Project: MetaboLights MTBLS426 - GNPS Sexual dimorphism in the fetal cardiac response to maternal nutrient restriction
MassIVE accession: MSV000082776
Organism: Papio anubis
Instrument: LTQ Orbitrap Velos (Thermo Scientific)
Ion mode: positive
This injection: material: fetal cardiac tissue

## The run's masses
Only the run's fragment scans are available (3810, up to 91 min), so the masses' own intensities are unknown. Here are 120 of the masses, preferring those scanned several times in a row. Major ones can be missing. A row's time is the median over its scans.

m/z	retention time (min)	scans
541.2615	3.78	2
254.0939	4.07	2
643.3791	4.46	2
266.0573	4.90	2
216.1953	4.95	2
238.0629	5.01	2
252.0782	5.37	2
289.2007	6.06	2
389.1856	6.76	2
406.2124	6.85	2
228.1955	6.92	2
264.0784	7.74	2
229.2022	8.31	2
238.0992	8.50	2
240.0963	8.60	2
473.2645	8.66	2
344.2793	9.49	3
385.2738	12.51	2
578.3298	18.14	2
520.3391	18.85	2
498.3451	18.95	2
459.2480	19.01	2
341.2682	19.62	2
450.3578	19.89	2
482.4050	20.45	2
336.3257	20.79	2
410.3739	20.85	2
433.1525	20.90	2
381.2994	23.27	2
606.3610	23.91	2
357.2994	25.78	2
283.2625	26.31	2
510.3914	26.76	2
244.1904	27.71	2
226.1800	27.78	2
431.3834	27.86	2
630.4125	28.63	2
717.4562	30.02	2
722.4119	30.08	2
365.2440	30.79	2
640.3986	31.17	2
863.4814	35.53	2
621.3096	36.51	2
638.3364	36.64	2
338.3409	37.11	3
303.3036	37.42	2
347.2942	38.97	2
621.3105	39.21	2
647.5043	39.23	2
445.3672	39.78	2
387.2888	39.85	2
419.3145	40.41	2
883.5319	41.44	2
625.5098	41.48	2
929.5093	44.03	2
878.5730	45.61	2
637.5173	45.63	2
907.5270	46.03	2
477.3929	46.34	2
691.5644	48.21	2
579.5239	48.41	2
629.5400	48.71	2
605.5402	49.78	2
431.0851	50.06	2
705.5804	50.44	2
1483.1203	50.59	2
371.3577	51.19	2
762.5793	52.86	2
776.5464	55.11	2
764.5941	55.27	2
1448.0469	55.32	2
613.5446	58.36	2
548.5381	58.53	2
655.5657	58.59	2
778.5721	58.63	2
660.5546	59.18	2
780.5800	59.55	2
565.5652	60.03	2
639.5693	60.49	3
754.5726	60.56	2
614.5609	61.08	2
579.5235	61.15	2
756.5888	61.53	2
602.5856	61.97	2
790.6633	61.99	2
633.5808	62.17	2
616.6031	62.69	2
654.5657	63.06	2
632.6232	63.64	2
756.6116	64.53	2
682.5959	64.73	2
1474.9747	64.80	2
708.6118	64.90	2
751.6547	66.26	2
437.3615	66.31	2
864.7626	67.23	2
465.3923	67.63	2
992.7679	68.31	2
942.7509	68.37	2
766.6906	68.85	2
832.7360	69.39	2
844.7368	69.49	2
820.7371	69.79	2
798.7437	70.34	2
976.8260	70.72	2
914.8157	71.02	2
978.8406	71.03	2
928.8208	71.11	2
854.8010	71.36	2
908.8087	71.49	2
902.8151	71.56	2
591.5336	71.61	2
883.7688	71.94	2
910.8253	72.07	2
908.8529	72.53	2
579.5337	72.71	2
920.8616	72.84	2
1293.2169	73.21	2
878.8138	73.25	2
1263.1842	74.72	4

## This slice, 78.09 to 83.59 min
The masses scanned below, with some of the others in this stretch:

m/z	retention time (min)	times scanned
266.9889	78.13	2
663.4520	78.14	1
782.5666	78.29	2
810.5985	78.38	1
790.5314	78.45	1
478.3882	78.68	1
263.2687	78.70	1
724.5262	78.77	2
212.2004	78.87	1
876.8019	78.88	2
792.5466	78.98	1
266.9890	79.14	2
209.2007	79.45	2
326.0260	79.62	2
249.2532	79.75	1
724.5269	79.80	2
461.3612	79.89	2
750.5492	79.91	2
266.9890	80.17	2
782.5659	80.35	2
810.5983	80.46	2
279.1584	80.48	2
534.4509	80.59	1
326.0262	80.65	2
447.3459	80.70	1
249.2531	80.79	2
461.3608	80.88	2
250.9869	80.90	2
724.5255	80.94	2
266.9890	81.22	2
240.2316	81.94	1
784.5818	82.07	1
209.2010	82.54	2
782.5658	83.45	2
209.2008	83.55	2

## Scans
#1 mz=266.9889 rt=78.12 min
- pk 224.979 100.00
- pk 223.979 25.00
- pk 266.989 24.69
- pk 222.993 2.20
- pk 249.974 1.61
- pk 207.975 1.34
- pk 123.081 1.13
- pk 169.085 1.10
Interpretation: Likely inorganic or metal-containing ion.

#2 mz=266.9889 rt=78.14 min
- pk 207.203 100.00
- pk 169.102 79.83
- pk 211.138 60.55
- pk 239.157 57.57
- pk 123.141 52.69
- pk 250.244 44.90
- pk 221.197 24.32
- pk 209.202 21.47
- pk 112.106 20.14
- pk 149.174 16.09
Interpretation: Likely inorganic or metal-containing ion. This scan alone may not settle the call.

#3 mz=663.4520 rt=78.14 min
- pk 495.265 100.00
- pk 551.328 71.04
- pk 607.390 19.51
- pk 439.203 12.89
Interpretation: Likely Tris(2,4-di-tert-butylphenyl)phosphate, CC(C)(C)c1ccc(OP(=O)(Oc2ccc(C(C)(C)C)cc2C(C)(C)C)Oc2ccc(C(C)(C)C)cc2C(C)(C)C)c(C(C)(C)C)c1 (C42H63O4P, [M+H]+). Class: Organic phosphoric acids and derivatives.
Assigned peaks:
607.390 = C38H56O4P+
551.328 = C34H48O4P+
495.265 = C30H40O4P+
439.203 = C26H32O4P+
Ranked candidates for C42H63O4P [M+H]+:
0.80 Tris(2,4-di-tert-butylphenyl)phosphate, CC(C)(C)c1ccc(OP(=O)(Oc2ccc(C(C)(C)C)cc2C(C)(C)C)Oc2ccc(C(C)(C)C)cc2C(C)(C)C)c(C(C)(C)C)c1
0.04 tris(3,5-ditert-butylphenyl) phosphate, CC(C)(C)c1cc(OP(=O)(Oc2cc(C(C)(C)C)cc(C(C)(C)C)c2)Oc2cc(C(C)(C)C)cc(C(C)(C)C)c2)cc(C(C)(C)C)c1
0.16 none of these

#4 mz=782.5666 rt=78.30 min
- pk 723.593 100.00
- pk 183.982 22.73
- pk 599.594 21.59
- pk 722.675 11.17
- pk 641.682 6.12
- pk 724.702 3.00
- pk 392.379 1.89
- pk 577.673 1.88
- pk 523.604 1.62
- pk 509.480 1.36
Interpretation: The ion is C42H82NNaO8P+. This scan alone may not settle the call.

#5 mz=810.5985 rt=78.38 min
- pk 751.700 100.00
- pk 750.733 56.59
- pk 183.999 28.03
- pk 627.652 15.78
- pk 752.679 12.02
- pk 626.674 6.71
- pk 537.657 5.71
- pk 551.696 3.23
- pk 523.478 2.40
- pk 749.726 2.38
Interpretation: Best ion formula, uncertain: C46H85NO8P+. Much of the strong signal is not assigned to this ion.

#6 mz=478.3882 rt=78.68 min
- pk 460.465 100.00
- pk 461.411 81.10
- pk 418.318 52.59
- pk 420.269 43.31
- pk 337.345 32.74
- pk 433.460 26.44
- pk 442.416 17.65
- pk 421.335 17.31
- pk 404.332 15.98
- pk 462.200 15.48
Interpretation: Best ion formula, uncertain: C29H52NO4+. Much of the strong signal is not assigned to this ion.

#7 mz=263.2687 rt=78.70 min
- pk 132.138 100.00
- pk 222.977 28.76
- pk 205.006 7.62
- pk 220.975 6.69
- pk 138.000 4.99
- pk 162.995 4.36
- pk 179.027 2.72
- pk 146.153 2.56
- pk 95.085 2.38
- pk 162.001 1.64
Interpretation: Best ion formula, uncertain: C14H35N2O2+.
Assigned peaks:
132.138 = C7H18NO+

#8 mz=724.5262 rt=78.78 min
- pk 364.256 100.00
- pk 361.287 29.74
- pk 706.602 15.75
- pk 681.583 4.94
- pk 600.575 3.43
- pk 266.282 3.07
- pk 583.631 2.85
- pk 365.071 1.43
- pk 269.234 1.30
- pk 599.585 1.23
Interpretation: Best ion formula, uncertain: C41H75NO7P+.

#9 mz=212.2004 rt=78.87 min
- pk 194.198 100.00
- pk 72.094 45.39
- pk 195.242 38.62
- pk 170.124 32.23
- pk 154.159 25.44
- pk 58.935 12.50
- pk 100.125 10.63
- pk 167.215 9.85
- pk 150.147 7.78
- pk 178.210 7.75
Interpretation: Best ion formula, uncertain: C13H26NO+. Much of the strong signal is not assigned to this ion.

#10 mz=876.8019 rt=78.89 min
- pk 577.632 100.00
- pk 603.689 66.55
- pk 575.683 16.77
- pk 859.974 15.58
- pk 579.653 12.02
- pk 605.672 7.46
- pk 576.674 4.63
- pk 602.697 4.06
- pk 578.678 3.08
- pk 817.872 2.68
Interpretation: The ion is C55H106NO6+. This scan alone may not settle the call.

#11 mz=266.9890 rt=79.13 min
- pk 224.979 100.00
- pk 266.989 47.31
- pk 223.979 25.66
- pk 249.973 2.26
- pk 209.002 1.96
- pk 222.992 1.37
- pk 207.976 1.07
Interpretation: Likely inorganic or metal-containing ion.

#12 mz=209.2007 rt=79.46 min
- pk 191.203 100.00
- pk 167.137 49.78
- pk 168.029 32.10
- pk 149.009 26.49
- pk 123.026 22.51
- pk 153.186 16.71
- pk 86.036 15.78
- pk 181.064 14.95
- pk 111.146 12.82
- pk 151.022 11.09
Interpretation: The ion is C13H25N2+. This scan alone may not settle the call. Much of the strong signal is not assigned to this ion.

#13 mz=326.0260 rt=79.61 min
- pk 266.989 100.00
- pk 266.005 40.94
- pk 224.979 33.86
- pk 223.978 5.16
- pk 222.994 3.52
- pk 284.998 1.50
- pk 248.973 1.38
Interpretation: Neutral losses: C2H4O2 to 266.005. Candidate ion formulas, none certain: C12H12N3O4S2+ 0.81. Top candidate: [M+H]+ of C12H11N3O4S2. If C12H12N3O4S2+: assigned ions: 266.989 C10H7N2O3S2+, 266.005 C10H8N3O2S2+, 224.979 C8H5N2O2S2+, 223.978 C4H6N3O4S2+.

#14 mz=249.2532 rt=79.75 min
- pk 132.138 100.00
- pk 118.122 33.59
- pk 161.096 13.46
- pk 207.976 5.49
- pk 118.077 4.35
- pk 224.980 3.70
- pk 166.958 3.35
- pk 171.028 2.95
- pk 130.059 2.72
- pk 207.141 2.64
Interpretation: Fragments with one fitting formula: 132.138 C7H18NO+, 118.122 C6H16NO+.

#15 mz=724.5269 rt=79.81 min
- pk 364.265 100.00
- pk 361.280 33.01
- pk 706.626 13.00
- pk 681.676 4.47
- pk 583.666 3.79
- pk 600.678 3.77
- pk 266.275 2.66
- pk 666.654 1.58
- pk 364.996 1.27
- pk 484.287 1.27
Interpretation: The ion is C41H75NO7P+. Class: Glycerophospholipids. This scan alone may not settle the call.
Assigned peaks:
364.265 = C25H34NO+

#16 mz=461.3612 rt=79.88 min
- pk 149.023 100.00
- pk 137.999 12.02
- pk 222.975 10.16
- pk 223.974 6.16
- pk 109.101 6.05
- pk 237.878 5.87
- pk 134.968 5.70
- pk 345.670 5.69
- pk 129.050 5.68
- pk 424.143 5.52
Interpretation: C29H49O4+; most likely C29H48O4 as [M+H]+. No structure assigned. Class: Benzene and substituted derivatives.
Assigned peaks:
149.023 = C8H5O3+
109.101 = C8H13+
Ranked candidates for C29H48O4 [M+H]+:
0.15 1-O-decyl 2-O-undecyl benzene-1,2-dicarboxylate, CCCCCCCCCCCOC(=O)c1ccccc1C(=O)OCCCCCCCCCC
0.05 2-henicosoxycarbonylbenzoic acid, CCCCCCCCCCCCCCCCCCCCCOC(=O)c1ccccc1C(=O)O
0.04 1-O-octyl 2-O-tridecyl benzene-1,2-dicarboxylate, CCCCCCCCCCCCCOC(=O)c1ccccc1C(=O)OCCCCCCCC
0.76 none of these

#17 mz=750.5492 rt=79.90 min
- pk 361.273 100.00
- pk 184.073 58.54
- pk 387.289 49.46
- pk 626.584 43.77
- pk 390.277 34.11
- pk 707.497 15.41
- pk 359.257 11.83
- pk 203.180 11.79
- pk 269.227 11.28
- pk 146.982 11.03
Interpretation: Unassigned.

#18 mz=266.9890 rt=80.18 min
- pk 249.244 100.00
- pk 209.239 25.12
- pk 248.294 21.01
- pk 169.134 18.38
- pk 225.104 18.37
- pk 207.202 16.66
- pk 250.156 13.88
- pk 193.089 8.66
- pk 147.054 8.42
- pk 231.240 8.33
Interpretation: Likely inorganic or metal-containing ion. This scan alone may not settle the call.

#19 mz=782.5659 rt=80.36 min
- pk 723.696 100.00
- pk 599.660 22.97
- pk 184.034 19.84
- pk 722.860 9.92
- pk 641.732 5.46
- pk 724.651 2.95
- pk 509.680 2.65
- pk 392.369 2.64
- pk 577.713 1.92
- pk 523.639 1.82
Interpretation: Best ion formula, uncertain: C44H81NO8P+. Much of the strong signal is not assigned to this ion.

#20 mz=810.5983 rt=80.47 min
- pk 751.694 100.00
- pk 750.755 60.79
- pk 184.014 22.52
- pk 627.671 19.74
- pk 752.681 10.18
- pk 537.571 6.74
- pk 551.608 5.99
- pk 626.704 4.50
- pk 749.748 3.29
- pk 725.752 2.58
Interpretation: Best ion formula, uncertain: C46H85NO8P+. Much of the strong signal is not assigned to this ion.

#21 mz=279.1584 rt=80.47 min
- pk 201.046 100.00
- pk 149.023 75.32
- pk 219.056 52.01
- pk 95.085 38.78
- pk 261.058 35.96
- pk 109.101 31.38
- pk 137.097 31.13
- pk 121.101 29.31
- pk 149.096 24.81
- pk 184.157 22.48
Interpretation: C16H23O4+; most likely C16H22O4 as [M+H]+. No structure assigned.

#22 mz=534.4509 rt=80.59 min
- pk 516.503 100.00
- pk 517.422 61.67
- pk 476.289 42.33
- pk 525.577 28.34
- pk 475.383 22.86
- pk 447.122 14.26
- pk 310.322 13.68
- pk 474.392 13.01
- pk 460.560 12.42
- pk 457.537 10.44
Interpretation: Best ion formula, uncertain: C33H60NO4+. Much of the strong signal is not assigned to this ion.

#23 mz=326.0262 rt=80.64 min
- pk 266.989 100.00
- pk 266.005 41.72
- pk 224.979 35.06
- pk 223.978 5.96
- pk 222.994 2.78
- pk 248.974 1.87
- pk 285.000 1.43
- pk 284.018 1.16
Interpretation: Neutral losses: C2H4O2 to 266.005. Candidate ion formulas, none certain: C12H12N3O4S2+ 0.41.

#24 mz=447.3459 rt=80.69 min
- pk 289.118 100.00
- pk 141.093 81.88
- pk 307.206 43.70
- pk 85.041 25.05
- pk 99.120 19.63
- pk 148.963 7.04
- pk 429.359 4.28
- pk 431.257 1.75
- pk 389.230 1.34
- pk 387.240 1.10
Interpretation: Best ion formula, uncertain: C28H47O4+. Much of the strong signal is not assigned to this ion.

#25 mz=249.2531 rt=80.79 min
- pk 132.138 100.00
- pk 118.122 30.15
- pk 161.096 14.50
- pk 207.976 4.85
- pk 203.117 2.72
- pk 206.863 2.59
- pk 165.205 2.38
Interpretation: Fragments with one fitting formula: 132.138 C7H18NO+, 118.122 C6H16NO+.

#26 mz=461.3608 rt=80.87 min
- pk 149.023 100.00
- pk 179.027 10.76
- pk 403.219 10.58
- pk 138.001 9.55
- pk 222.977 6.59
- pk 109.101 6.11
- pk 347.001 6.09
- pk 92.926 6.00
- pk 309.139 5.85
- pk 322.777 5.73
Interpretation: C29H49O4+; most likely C29H48O4 as [M+H]+. No structure assigned. Class: Benzene and substituted derivatives. This scan alone may not settle the call.
Assigned peaks:
149.023 = C8H5O3+
109.101 = C8H13+
Ranked candidates for C29H48O4 [M+H]+:
0.12 1-O-decyl 2-O-undecyl benzene-1,2-dicarboxylate, CCCCCCCCCCCOC(=O)c1ccccc1C(=O)OCCCCCCCCCC
0.04 2-henicosoxycarbonylbenzoic acid, CCCCCCCCCCCCCCCCCCCCCOC(=O)c1ccccc1C(=O)O
0.03 1-O-octyl 2-O-tridecyl benzene-1,2-dicarboxylate, CCCCCCCCCCCCCOC(=O)c1ccccc1C(=O)OCCCCCCCC
0.81 none of these

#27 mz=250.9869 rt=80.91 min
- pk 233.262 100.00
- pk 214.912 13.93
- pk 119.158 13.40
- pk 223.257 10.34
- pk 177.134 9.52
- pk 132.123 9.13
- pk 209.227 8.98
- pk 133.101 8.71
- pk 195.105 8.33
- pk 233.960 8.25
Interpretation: Likely inorganic or metal-containing ion. This scan alone may not settle the call.

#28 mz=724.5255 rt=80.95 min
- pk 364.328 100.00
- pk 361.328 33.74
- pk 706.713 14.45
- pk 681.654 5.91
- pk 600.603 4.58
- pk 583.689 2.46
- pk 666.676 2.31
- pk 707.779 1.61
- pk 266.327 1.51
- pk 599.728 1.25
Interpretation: The ion is C41H75NO7P+. This scan alone may not settle the call.

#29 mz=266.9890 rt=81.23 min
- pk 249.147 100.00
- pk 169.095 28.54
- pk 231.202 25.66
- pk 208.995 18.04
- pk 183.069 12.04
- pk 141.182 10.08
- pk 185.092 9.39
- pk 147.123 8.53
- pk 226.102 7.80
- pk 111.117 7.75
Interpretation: Likely inorganic or metal-containing ion. This scan alone may not settle the call.

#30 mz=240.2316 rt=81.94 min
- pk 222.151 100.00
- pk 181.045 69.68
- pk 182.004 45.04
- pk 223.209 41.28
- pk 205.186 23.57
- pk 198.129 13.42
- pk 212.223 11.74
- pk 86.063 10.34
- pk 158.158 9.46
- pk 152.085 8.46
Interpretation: Best ion formula, uncertain: C15H30NO+. Much of the strong signal is not assigned to this ion.

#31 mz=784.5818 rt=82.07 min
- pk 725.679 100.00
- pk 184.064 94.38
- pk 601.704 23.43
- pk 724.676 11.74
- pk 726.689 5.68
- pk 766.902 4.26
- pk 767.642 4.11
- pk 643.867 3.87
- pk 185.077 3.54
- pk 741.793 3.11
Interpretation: Best ion formula, uncertain: C44H83NO8P+. Much of the strong signal is not assigned to this ion.

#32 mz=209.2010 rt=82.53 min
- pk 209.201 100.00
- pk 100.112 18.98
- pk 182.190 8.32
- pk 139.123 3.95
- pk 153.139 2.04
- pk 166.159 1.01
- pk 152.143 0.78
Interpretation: C13H25N2+; most likely C13H24N2 as [M+H]+. No structure assigned.
Assigned peaks:
209.201 = precursor
182.190 = C12H24N+
166.159 = C11H20N+
153.139 = C9H17N2+
152.143 = C10H18N+
139.123 = C8H15N2+
100.112 = C6H14N+

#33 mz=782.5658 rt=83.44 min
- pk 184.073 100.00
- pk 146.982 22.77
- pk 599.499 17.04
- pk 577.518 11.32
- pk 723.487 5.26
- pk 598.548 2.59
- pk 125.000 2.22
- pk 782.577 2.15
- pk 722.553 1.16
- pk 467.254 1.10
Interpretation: The ion is C42H82NNaO8P+. Class: Glycerophospholipids.
Assigned peaks:
599.499 = C37H68NaO4+
146.982 = C2H5NaO4P+

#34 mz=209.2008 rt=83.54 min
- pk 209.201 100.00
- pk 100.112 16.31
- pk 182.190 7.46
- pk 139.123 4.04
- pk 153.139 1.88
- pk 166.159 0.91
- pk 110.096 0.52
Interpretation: C13H25N2+; most likely C13H24N2 as [M+H]+. No structure assigned.
Assigned peaks:
209.201 = precursor
182.190 = C12H24N+
166.159 = C11H20N+
153.139 = C9H17N2+
139.123 = C8H15N2+
100.112 = C6H14N+

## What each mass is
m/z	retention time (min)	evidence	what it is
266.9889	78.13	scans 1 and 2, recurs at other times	probably an inorganic or metal-containing ion (perhaps background, or a peak's tail)
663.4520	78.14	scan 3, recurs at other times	likely Tris(2,4-di-tert-butylphenyl)phosphate, C42H63O4P [M+H]+, usually a lab contaminant (perhaps background, or a peak's tail)
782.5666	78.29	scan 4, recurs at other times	probably C42H82NNaO8P+ (perhaps background, or a peak's tail)
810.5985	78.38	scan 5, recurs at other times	tentatively C46H85NO8P+ (the spectrum may be mixed) (perhaps background, or a peak's tail)
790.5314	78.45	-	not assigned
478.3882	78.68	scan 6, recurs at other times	tentatively C29H52NO4+ (the spectrum may be mixed) (perhaps background, or a peak's tail)
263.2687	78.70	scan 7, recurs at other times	tentatively C14H35N2O2+ (perhaps background, or a peak's tail)
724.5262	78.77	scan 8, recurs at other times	tentatively C41H75NO7P+ (perhaps background, or a peak's tail)
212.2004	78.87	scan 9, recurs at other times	tentatively C13H26NO+ (the spectrum may be mixed) (perhaps background, or a peak's tail)
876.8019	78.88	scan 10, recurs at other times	probably C55H106NO6+ (perhaps background, or a peak's tail)
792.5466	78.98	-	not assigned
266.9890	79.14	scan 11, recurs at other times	probably an inorganic or metal-containing ion (perhaps background, or a peak's tail)
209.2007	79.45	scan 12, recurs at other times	probably C13H25N2+ (the spectrum may be mixed) (perhaps background, or a peak's tail)
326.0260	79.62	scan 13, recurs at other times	not assigned (perhaps background, or a peak's tail)
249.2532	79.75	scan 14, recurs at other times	not assigned (perhaps background, or a peak's tail)
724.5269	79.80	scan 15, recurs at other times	probably C41H75NO7P+ (perhaps background, or a peak's tail)
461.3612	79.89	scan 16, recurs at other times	probably C29H48O4 [M+H]+ (perhaps background, or a peak's tail)
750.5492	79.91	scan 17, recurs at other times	not assigned (perhaps background, or a peak's tail)
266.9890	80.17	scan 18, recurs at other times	probably an inorganic or metal-containing ion (perhaps background, or a peak's tail)
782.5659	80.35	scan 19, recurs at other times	tentatively C44H81NO8P+ (the spectrum may be mixed) (perhaps background, or a peak's tail)
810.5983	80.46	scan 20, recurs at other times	tentatively C46H85NO8P+ (the spectrum may be mixed) (perhaps background, or a peak's tail)
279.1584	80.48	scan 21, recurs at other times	probably C16H22O4 [M+H]+ (perhaps background, or a peak's tail)
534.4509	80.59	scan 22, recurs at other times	tentatively C33H60NO4+ (the spectrum may be mixed) (perhaps background, or a peak's tail)
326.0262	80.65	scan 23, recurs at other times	not assigned (perhaps background, or a peak's tail)
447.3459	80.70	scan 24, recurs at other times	tentatively C28H47O4+ (the spectrum may be mixed) (perhaps background, or a peak's tail)
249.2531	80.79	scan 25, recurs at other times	not assigned (perhaps background, or a peak's tail)
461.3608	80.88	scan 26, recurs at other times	probably C29H48O4 [M+H]+ (perhaps background, or a peak's tail)
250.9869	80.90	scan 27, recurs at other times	probably an inorganic or metal-containing ion (perhaps background, or a peak's tail)
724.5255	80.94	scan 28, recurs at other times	probably C41H75NO7P+ (perhaps background, or a peak's tail)
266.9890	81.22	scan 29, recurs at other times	probably an inorganic or metal-containing ion (perhaps background, or a peak's tail)
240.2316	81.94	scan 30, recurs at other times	tentatively C15H30NO+ (the spectrum may be mixed) (perhaps background, or a peak's tail)
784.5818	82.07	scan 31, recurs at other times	tentatively C44H83NO8P+ (the spectrum may be mixed) (perhaps background, or a peak's tail)
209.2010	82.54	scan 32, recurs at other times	probably C13H24N2 [M+H]+ (perhaps background, or a peak's tail)
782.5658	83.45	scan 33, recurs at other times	C42H82NNaO8P+ (perhaps background, or a peak's tail)
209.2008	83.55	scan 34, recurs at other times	probably C13H24N2 [M+H]+ (perhaps background, or a peak's tail)